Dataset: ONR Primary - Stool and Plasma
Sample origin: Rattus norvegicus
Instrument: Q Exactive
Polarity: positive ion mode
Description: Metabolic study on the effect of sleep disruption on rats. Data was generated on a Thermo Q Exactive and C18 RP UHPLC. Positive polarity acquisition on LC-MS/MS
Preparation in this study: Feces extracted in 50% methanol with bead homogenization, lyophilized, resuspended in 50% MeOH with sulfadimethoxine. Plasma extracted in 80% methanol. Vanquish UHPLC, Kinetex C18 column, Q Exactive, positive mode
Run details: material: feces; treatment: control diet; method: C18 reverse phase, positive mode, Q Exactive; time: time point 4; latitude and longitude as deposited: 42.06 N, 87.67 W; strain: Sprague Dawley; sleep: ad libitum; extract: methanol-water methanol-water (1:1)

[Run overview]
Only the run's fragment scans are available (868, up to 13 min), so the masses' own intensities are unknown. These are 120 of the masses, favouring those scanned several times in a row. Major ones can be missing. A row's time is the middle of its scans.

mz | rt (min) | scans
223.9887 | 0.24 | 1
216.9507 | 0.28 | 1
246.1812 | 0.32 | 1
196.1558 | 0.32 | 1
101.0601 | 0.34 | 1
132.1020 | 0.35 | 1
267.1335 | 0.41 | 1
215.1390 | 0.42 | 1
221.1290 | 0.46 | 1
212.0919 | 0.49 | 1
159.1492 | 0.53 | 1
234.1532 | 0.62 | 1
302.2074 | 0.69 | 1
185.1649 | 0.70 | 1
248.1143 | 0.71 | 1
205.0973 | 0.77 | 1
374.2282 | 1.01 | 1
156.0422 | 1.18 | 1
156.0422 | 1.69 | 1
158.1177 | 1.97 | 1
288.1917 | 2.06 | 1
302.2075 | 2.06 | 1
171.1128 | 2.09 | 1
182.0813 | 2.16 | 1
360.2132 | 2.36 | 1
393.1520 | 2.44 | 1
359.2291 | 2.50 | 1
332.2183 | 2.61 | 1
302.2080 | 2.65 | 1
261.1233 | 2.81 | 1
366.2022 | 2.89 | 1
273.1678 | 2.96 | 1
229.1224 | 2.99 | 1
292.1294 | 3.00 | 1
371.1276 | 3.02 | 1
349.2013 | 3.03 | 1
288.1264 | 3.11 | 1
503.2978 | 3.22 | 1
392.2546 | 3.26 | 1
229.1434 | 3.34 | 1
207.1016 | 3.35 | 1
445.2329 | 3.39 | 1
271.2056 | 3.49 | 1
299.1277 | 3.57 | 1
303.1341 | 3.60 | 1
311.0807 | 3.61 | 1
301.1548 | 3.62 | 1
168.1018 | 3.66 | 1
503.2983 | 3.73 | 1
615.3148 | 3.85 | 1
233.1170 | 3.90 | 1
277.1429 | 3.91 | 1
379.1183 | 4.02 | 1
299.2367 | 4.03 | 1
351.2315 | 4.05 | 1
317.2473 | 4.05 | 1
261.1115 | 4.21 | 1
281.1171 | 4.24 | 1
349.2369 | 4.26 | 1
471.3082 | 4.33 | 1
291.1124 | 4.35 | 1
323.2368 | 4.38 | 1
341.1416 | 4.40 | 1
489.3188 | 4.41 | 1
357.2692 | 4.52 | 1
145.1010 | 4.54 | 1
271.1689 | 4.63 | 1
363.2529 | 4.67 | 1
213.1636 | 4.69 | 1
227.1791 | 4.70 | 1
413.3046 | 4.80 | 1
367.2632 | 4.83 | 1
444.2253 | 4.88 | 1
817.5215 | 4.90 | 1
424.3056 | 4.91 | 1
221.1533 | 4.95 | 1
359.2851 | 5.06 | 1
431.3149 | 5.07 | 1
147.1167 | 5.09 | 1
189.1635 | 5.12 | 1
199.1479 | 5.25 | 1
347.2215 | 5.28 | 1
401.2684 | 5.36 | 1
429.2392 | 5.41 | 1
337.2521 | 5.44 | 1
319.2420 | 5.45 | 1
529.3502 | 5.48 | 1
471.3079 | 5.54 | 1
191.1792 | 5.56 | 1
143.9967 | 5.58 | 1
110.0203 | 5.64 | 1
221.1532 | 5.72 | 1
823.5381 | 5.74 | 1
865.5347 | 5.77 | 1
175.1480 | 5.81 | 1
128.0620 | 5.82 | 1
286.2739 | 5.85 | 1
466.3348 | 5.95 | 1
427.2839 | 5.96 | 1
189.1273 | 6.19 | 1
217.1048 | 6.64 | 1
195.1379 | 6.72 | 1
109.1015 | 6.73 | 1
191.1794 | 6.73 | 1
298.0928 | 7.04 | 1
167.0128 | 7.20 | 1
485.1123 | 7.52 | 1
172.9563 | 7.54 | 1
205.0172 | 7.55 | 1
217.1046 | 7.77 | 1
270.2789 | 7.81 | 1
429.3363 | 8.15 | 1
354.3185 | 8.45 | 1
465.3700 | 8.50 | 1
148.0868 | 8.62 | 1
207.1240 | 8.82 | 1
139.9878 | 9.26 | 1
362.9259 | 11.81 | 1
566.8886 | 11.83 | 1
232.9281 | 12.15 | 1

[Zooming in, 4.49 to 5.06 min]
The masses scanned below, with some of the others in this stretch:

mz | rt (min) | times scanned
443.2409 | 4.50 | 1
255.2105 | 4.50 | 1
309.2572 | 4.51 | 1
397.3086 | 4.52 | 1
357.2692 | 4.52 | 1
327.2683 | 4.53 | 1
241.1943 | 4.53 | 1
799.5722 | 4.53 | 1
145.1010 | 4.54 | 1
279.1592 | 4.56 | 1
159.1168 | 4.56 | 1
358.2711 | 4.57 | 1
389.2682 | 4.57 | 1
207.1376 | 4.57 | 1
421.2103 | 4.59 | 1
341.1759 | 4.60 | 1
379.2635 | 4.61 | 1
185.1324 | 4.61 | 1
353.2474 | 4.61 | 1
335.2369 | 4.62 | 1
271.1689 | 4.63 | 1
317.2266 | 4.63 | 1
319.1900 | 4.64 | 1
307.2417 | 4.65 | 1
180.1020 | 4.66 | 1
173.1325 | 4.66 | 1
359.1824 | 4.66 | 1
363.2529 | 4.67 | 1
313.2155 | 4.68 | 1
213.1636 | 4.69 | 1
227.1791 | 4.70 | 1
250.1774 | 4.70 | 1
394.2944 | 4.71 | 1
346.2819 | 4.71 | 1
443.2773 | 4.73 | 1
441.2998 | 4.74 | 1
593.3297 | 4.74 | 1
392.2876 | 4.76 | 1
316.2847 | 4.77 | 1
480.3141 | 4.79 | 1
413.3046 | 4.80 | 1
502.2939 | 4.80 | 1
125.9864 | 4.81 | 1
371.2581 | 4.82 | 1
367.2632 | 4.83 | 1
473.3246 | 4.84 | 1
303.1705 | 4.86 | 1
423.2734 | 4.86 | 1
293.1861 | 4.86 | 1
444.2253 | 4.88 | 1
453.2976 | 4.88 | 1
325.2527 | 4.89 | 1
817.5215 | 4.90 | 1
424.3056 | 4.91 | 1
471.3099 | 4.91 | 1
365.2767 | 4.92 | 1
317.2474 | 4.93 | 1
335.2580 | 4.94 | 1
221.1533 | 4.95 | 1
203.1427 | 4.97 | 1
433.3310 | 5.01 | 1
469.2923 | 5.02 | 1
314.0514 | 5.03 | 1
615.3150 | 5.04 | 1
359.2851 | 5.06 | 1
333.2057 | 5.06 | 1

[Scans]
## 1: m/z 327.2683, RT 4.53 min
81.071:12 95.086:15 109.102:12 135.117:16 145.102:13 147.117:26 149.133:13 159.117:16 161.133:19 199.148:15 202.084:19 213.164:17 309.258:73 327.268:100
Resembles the [M+H-2H2O]+ spectrum of Lithocholic acid (CC(CCC(=O)O)C1CCC2C3CCC4CC(O)CCC4(C)C3CCC12C, m/z 341.2839); the precursor differs by -CH2. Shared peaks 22, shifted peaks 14. Ion formula C23H35O+. The link is tentative.
Assigned peaks: 327.268: C23H35O+ (precursor); 309.258: C23H33+ (H2O lost); 213.164: C16H21+; 199.148: C15H19+; 161.133: C12H17+; 159.117: C12H15+; 149.133: C11H17+; 147.117: C11H15+; 145.102: C11H13+; 135.117: C10H15+; 109.102: C8H13+; 95.086: C7H11+; 81.071: C6H9+

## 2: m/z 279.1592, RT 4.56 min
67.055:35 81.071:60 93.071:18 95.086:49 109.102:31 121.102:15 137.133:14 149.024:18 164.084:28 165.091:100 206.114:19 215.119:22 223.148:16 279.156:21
Ion C16H23O4+, likely [M+H]+ of C16H22O4; structure open.
Assigned peaks: 165.091: C10H13O2+; 164.084: C10H12O2+•; 149.024: C8H5O3+; 137.133: C10H17+; 121.102: C9H13+; 109.102: C8H13+; 95.086: C7H11+; 93.071: C7H9+; 81.071: C6H9+; 67.055: C5H7+
Structure candidates for C16H22O4 [M+H]+, most likely first: alpha-Cehc, Cc1c(C)c2c(c(C)c1O)CCC(C)(CCC(=O)O)O2 13%; alpha-tocopheronolactone, Cc1c(C)c(O)c(CCC2(C)CCC(=O)O2)c(C)c1O 10%; CC(=O)OCC1(C)CCc2c(C)c(O)c(C)c(C)c2O1 4%; other 73%

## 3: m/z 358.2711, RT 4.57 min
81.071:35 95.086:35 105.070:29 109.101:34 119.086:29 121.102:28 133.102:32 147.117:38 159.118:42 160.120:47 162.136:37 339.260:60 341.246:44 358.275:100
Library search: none. Formula: undetermined. Losses from the precursor: NH3 to 341.246. Fragments with one fitting formula: 147.117 C11H15+, 133.102 C10H13+, 121.102 C9H13+, 119.086 C9H11+, 109.101 C8H13+, 105.070 C8H9+, 95.086 C7H11+.

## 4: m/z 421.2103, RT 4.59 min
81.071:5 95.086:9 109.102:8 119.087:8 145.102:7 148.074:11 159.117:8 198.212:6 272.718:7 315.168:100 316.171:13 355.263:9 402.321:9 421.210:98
Ion C23H30N2NaO4+, likely [M+Na]+ of C23H30N2O4; structure open.
Assigned peaks: 421.210: C23H30N2NaO4+ (precursor); 315.168: C16H24N2NaO3+; 159.117: C12H15+; 148.074: C7H11NNaO+; 145.102: C11H13+; 119.087: C9H11+; 109.102: C8H13+; 95.086: C7H11+; 81.071: C6H9+

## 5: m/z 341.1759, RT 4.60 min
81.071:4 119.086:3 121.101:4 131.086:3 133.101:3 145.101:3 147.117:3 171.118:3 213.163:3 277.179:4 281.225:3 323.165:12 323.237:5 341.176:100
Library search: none. Formula: undetermined. Losses from the precursor: H2O to 323.165. Fragments with one fitting formula: 171.118 C13H15+, 147.117 C11H15+, 145.101 C11H13+, 133.101 C10H13+, 131.086 C10H11+, 121.101 C9H13+, 119.086 C9H11+, 81.071 C6H9+.

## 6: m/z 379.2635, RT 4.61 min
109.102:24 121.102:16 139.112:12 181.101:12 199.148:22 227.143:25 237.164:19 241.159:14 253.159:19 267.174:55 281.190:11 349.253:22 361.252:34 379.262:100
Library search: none. Formula: undetermined. Fragments with one fitting formula: 139.112 C9H15O+, 121.102 C9H13+, 109.102 C8H13+.

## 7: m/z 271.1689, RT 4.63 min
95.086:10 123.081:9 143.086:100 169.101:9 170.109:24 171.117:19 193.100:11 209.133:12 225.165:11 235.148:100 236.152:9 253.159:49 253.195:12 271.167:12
The ion is C18H23O2+.
Assigned peaks: 271.167: C18H23O2+ (precursor); 253.159: C18H21O+ (H2O lost); 235.148: C18H19+ (2 H2O lost); 225.165: C17H21+ (CH2O2 lost); 209.133: C16H17+ (C2H6O2 lost); 171.117: C13H15+; 170.109: C13H14+•; 169.101: C13H13+; 143.086: C11H11+; 123.081: C8H11O+; 95.086: C7H11+

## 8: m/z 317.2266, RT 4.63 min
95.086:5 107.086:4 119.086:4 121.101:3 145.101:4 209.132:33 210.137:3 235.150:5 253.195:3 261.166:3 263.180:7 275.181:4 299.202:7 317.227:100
Best ion formula, uncertain: C24H29+.
Assigned peaks: 317.227: C24H29+ (precursor); 275.181: C21H23+ (C3H6 lost); 263.180: C20H23+ (C4H6 lost); 253.195: C19H25+ (C5H4 lost); 209.132: C16H17+; 145.101: C11H13+; 121.101: C9H13+; 119.086: C9H11+; 107.086: C8H11+; 95.086: C7H11+

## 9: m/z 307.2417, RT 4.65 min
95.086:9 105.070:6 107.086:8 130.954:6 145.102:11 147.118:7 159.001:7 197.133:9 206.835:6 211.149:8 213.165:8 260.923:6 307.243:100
Best ion formula, uncertain: C23H31+.
Assigned peaks: 307.243: C23H31+ (precursor); 213.165: C16H21+ (C7H10 lost); 211.149: C16H19+ (C7H12 lost); 197.133: C15H17+; 147.118: C11H15+; 145.102: C11H13+; 107.086: C8H11+; 105.070: C8H9+; 95.086: C7H11+

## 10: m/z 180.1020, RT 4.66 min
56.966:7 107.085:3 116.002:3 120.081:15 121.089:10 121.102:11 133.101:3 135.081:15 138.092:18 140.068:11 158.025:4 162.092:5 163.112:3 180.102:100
The ion is C10H14NO2+. A better scan would help confirm this.
Assigned peaks: 180.102: C10H14NO2+ (precursor); 162.092: C10H12NO+ (H2O lost); 138.092: C8H12NO+ (C2H2O lost); 135.081: C9H11O+ (CH3NO lost); 121.102: C9H13+ (CHNO2 lost); 121.089: C8H11N+•; 120.081: C8H10N+ (C2H4O2 lost); 107.085: C8H11+ (C2H3NO2 lost)

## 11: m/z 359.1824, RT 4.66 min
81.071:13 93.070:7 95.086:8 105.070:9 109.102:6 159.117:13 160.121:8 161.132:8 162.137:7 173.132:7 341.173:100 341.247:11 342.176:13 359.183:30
Ion C19H28NaO5+, likely [M+Na]+ of C19H28O5; structure open.
Assigned peaks: 359.183: C19H28NaO5+ (precursor); 341.173: C19H26NaO4+ (H2O lost); 173.132: C13H17+; 161.132: C12H17+; 159.117: C12H15+; 109.102: C8H13+; 105.070: C8H9+; 95.086: C7H11+; 93.070: C7H9+; 81.071: C6H9+

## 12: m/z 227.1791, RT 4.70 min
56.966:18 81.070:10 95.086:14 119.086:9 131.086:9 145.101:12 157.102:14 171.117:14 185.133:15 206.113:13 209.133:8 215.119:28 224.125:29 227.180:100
Best ion formula, uncertain: C17H23+.
Assigned peaks: 227.180: C17H23+ (precursor); 185.133: C14H17+ (C3H6 lost); 171.117: C13H15+ (C4H8 lost); 157.102: C12H13+ (C5H10 lost); 145.101: C11H13+ (C6H10 lost); 131.086: C10H11+ (C7H12 lost); 119.086: C9H11+; 95.086: C7H11+; 81.070: C6H9+

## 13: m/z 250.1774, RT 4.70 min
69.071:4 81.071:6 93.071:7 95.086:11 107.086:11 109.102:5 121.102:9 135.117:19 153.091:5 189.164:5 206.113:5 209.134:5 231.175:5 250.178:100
The ion is C13H25NNaO2+. Another ion of the same compound would help confirm this.
Assigned peaks: 250.178: C13H25NNaO2+ (precursor); 153.091: C9H13O2+; 135.117: C10H15+; 121.102: C9H13+; 109.102: C8H13+; 107.086: C8H11+; 95.086: C7H11+; 93.071: C7H9+; 81.071: C6H9+; 69.071: C5H9+

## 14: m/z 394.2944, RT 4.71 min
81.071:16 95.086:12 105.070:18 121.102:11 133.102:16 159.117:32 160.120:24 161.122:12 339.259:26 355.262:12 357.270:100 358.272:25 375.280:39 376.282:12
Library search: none. Formula: undetermined. Fragments with one fitting formula: 159.117 C12H15+, 133.102 C10H13+, 121.102 C9H13+, 105.070 C8H9+, 95.086 C7H11+.

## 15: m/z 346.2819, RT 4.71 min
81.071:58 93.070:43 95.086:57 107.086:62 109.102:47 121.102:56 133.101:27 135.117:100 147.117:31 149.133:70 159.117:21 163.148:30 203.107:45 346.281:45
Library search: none. Formula: undetermined. Fragments with one fitting formula: 163.148 C12H19+, 149.133 C11H17+, 135.117 C10H15+, 133.101 C10H13+, 121.102 C9H13+, 109.102 C8H13+, 107.086 C8H11+, 95.086 C7H11+, 93.070 C7H9+.

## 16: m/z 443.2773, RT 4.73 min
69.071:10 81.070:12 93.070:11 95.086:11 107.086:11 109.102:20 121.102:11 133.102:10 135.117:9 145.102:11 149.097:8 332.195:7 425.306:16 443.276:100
Best ion formula, uncertain: C25H40NaO5+.
Assigned peaks: 443.276: C25H40NaO5+ (precursor); 149.097: C10H13O+; 145.102: C11H13+; 135.117: C10H15+; 133.102: C10H13+; 121.102: C9H13+; 109.102: C8H13+; 107.086: C8H11+; 95.086: C7H11+; 93.070: C7H9+; 81.070: C6H9+; 69.071: C5H9+

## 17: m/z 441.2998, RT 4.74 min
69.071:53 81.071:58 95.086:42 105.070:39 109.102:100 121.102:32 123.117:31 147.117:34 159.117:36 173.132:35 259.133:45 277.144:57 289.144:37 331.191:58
Best ion formula, uncertain: C28H41O4+.
Assigned peaks: 331.191: C20H27O4+; 289.144: C17H21O4+; 277.144: C16H21O4+; 259.133: C16H19O3+; 173.132: C13H17+; 159.117: C12H15+; 147.117: C11H15+; 123.117: C9H15+; 121.102: C9H13+; 109.102: C8H13+; 105.070: C8H9+; 95.086: C7H11+; 81.071: C6H9+; 69.071: C5H9+

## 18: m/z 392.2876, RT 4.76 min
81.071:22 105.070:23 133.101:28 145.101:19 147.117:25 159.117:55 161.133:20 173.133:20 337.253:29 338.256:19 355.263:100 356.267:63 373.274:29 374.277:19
Ion C24H39O4+, likely [M+H]+ of C24H38O4; structure open. Likely class: Steroids and steroid derivatives. The selected precursor is its M+1 isotope peak.

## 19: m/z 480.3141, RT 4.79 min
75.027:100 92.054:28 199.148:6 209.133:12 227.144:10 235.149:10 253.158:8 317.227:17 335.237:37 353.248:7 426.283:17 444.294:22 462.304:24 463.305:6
[M+H]+ of C27H45NO4S; a weak lead is CSCCNC(=O)CCC(C)C1CCC2C3C(=O)CC4CC(O)CCC4(C)C3CC(O)C12C or something close to it. Likely class: Steroids and steroid derivatives.
Assigned peaks: 462.304: C27H44NO3S+ (H2O lost); 444.294: C27H42NO2S+ (2 H2O lost); 426.283: C27H40NOS+ (3 H2O lost); 353.248: C24H33O2+; 335.237: C24H31O+; 317.227: C24H29+; 235.149: C18H19+; 227.144: C16H19O+; 209.133: C16H17+; 199.148: C15H19+; 92.054: C3H10NS+; 75.027: C3H7S+
Structure candidates for C27H45NO4S [M+H]+, most likely first: CSCCNC(=O)CCC(C)C1CCC2C3C(=O)CC4CC(O)CCC4(C)C3CC(O)C12C 32%; other 68%

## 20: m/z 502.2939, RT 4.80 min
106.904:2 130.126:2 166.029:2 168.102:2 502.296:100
Best ion formula, uncertain: C27H45NNaO4S+. Another ion of the same compound would help confirm this.

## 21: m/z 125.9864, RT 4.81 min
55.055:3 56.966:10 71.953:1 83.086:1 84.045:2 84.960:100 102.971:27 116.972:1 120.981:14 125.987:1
Reads as calcium adduct ion (CaC3H4NO2+).

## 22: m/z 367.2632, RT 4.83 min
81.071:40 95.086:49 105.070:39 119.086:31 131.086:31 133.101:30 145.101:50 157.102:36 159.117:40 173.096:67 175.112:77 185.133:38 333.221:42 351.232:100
Best ion formula, uncertain: C25H35O2+.
Assigned peaks: 351.232: C24H31O2+ (CH4 lost); 333.221: C24H29O+; 185.133: C14H17+; 175.112: C12H15O+; 173.096: C12H13O+; 159.117: C12H15+; 157.102: C12H13+; 145.101: C11H13+; 133.101: C10H13+; 131.086: C10H11+; 119.086: C9H11+; 105.070: C8H9+; 95.086: C7H11+; 81.071: C6H9+

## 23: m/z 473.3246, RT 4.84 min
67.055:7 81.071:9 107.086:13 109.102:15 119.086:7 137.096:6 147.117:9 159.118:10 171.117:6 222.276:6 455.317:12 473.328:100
Best ion formula, uncertain: C29H45O5+. A better scan would help confirm this.
Assigned peaks: 473.328: C29H45O5+ (precursor); 455.317: C29H43O4+ (H2O lost); 171.117: C13H15+; 159.118: C12H15+; 147.117: C11H15+; 137.096: C9H13O+; 119.086: C9H11+; 109.102: C8H13+; 107.086: C8H11+; 81.071: C6H9+; 67.055: C5H7+

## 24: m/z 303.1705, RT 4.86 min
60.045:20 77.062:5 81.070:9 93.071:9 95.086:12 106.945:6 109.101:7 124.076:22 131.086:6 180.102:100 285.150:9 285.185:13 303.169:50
Ion C17H23N2O3+, likely [M+H]+ of C17H22N2O3; structure open.
Assigned peaks: 303.169: C17H23N2O3+ (precursor); 180.102: C10H14NO2+; 131.086: C10H11+; 124.076: C7H10NO+; 109.101: C8H13+; 95.086: C7H11+; 93.071: C7H9+; 81.070: C6H9+; 60.045: C2H6NO+

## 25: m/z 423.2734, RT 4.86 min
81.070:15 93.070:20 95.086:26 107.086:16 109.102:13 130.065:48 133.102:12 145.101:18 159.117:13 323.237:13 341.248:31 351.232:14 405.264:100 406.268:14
Ion C24H39O6+, likely [M+H]+ of C24H38O6; structure open. A better scan would help confirm this.
Assigned peaks: 405.264: C24H37O5+ (H2O lost); 351.232: C24H31O2+; 341.248: C23H33O2+; 323.237: C23H31O+; 159.117: C12H15+; 145.101: C11H13+; 133.102: C10H13+; 109.102: C8H13+; 107.086: C8H11+; 95.086: C7H11+; 93.070: C7H9+; 81.070: C6H9+

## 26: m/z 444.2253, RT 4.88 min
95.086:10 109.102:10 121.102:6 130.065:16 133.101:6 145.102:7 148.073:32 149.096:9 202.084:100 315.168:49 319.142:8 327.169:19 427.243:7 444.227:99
Best ion formula, uncertain: C25H31N3NaO3+. A better scan would help confirm this.
Assigned peaks: 444.227: C25H31N3NaO3+ (precursor); 327.169: C17H24N2NaO3+; 319.142: C18H20N2NaO2+; 315.168: C16H24N2NaO3+; 202.084: C10H13NNaO2+; 149.096: C10H13O+; 148.073: C7H11NNaO+; 145.102: C11H13+; 133.101: C10H13+; 130.065: C9H8N+; 121.102: C9H13+; 109.102: C8H13+; 95.086: C7H11+

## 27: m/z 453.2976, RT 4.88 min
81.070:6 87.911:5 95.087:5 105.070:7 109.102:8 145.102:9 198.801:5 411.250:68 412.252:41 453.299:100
Ion C27H42NaO4+, likely [M+Na]+ of C27H42O4; structure open.
Assigned peaks: 453.299: C27H42NaO4+ (precursor); 411.250: C24H36NaO4+ (C3H6 lost); 145.102: C11H13+; 109.102: C8H13+; 105.070: C8H9+; 95.087: C7H11+; 81.070: C6H9+
Structure candidates for C27H42O4 [M+Na]+, most likely first: CC(C)OC(=O)CCC(C)C1CCC2C3C(=O)CC4CC(=O)CCC4(C)C3CCC12C 7%; dihydroxy-24-oxocalciol, C=C1C(=CC=C2CCCC3(C)C2CCC3C(C)CCC(=O)C(C)(C)O)CC(O)CC1O 6%; 23S,25-dihydroxy-24-oxocholecalciferol, C=C1CCC(O)CC1=CC=C1CCCC2(C)C1CCC2C(C)CC(O)C(=O)C(C)(C)O 4%; other 83%

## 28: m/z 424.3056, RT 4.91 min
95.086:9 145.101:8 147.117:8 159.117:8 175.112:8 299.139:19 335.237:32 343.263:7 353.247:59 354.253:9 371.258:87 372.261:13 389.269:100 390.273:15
Likely CC(CCC(=O)O)C1CCC2C3C(=O)C(O)C4CC(O)CCC4(C)C3CCC12C or a close isomer (C24H38O5, [M+NH4]+). Likely class: Steroids and steroid derivatives.
Assigned peaks: 389.269: C24H37O4+ (H2O + NH3 lost); 371.258: C24H35O3+ (2 H2O + NH3 lost); 353.247: C24H33O2+; 343.263: C23H35O2+; 335.237: C24H31O+; 175.112: C12H15O+; 159.117: C12H15+; 147.117: C11H15+; 145.101: C11H13+; 95.086: C7H11+
Structure candidates for C24H38O5 [M+NH4]+, most likely first: CC(CCC(=O)O)C1CCC2C3C(=O)C(O)C4CC(O)CCC4(C)C3CCC12C 14%; other 86%

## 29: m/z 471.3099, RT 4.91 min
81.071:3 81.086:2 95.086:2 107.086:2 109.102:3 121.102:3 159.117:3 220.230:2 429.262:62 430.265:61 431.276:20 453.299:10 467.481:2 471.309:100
Best ion formula, uncertain: C27H44NaO5+. A better scan would help confirm this.

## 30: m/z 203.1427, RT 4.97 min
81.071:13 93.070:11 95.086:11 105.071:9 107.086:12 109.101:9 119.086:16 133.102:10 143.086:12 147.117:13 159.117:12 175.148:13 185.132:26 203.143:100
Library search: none. Formula: undetermined. Losses from the precursor: H2O to 185.132, CO to 175.148. Fragments with one fitting formula: 159.117 C12H15+, 147.117 C11H15+, 143.086 C11H11+, 133.102 C10H13+, 119.086 C9H11+, 109.101 C8H13+, 107.086 C8H11+, 105.071 C8H9+, 95.086 C7H11+, 93.070 C7H9+, 81.071 C6H9+.

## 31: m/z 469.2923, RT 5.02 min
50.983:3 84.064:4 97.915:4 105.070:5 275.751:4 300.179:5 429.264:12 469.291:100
Best ion formula, uncertain: C27H42NaO5+. Another ion of the same compound would help confirm this.

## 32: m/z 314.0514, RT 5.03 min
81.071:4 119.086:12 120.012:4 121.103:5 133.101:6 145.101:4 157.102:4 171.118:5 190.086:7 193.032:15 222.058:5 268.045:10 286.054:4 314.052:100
Best ion formula, uncertain: C13H16NO4S2+. A better scan would help confirm this.
Assigned peaks: 314.052: C13H16NO4S2+ (precursor); 193.032: C10H9O2S+; 190.086: C11H12NO2+; 171.118: C13H15+; 157.102: C12H13+; 145.101: C11H13+; 133.101: C10H13+; 120.012: C3H6NO2S+; 119.086: C9H11+; 81.071: C6H9+
Structure candidates for C13H15NO4S2 [M+H]+, most likely first: Rentiapril, O=C(O)C1CSC(c2ccccc2O)N1C(=O)CCS 18%; other 82%

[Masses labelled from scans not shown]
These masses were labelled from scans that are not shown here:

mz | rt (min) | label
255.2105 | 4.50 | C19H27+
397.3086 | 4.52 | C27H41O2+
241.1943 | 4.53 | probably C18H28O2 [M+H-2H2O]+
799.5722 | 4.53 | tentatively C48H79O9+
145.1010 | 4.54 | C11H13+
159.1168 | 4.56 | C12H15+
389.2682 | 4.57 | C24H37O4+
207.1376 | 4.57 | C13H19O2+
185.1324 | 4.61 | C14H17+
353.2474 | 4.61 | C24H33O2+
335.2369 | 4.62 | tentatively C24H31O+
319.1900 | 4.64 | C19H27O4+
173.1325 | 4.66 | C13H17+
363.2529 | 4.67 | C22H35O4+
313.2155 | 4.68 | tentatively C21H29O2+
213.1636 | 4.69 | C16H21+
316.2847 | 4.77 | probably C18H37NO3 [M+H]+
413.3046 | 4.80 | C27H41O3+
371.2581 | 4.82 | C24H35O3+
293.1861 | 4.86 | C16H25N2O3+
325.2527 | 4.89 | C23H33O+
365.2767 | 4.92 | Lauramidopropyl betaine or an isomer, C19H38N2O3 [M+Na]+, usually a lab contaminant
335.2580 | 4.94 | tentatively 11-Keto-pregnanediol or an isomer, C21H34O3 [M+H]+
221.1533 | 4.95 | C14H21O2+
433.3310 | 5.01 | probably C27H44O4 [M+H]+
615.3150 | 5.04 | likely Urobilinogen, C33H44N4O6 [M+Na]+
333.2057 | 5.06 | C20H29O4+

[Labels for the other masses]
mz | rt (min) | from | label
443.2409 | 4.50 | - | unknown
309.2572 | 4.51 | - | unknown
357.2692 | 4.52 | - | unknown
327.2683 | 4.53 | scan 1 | C23H35O+
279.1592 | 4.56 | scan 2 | probably C16H22O4 [M+H]+
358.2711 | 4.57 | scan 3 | unknown
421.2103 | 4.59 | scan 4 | probably C23H30N2O4 [M+Na]+
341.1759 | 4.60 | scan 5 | unknown
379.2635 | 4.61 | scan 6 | unknown
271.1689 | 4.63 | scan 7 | C18H23O2+
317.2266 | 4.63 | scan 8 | tentatively C24H29+
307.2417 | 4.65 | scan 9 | tentatively C23H31+
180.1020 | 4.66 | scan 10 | probably C10H14NO2+
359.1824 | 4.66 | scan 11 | probably C19H28O5 [M+Na]+
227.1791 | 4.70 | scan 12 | tentatively C17H23+
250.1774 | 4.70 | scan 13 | probably C13H25NNaO2+
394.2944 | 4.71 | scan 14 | unknown
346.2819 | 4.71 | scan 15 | unknown
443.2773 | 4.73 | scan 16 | tentatively C25H40NaO5+
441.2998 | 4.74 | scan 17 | tentatively C28H41O4+
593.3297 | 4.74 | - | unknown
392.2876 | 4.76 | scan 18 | perhaps an isotope peak of C24H39O4+
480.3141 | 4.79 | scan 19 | tentatively CSCCNC(=O)CCC(C)C1CCC2C3C(=O)CC4CC(O)CCC4(C)C3CC(O)C12C or an isomer, C27H45NO4S [M+H]+
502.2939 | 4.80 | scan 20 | tentatively C27H45NNaO4S+
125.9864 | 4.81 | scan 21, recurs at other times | probably a calcium adduct ion (perhaps background, or a peak's tail)
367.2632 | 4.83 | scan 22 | tentatively C25H35O2+
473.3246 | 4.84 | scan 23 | tentatively C29H45O5+
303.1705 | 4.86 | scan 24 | probably C17H22N2O3 [M+H]+
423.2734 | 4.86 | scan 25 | probably C24H38O6 [M+H]+
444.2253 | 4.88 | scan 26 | tentatively C25H31N3NaO3+
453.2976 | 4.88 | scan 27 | probably C27H42O4 [M+Na]+
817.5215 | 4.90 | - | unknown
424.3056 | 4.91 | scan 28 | likely CC(CCC(=O)O)C1CCC2C3C(=O)C(O)C4CC(O)CCC4(C)C3CCC12C or an isomer, C24H38O5 [M+NH4]+
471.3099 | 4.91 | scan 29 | tentatively C27H44NaO5+
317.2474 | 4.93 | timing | probably [M+H-H2O]+ of the molecule that gives 335.2580 (tentatively 11-Keto-pregnanediol or an isomer)
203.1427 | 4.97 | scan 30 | unknown
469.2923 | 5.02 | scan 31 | tentatively C27H42NaO5+
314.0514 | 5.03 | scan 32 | tentatively C13H16NO4S2+
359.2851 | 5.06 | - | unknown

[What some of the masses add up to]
- At 4.94 min, 2 masses probably come from one molecule, tentatively 11-Keto-pregnanediol or an isomer (C21H34O3): 335.2580 [M+H]+ and 317.2474 [M+H-H2O]+.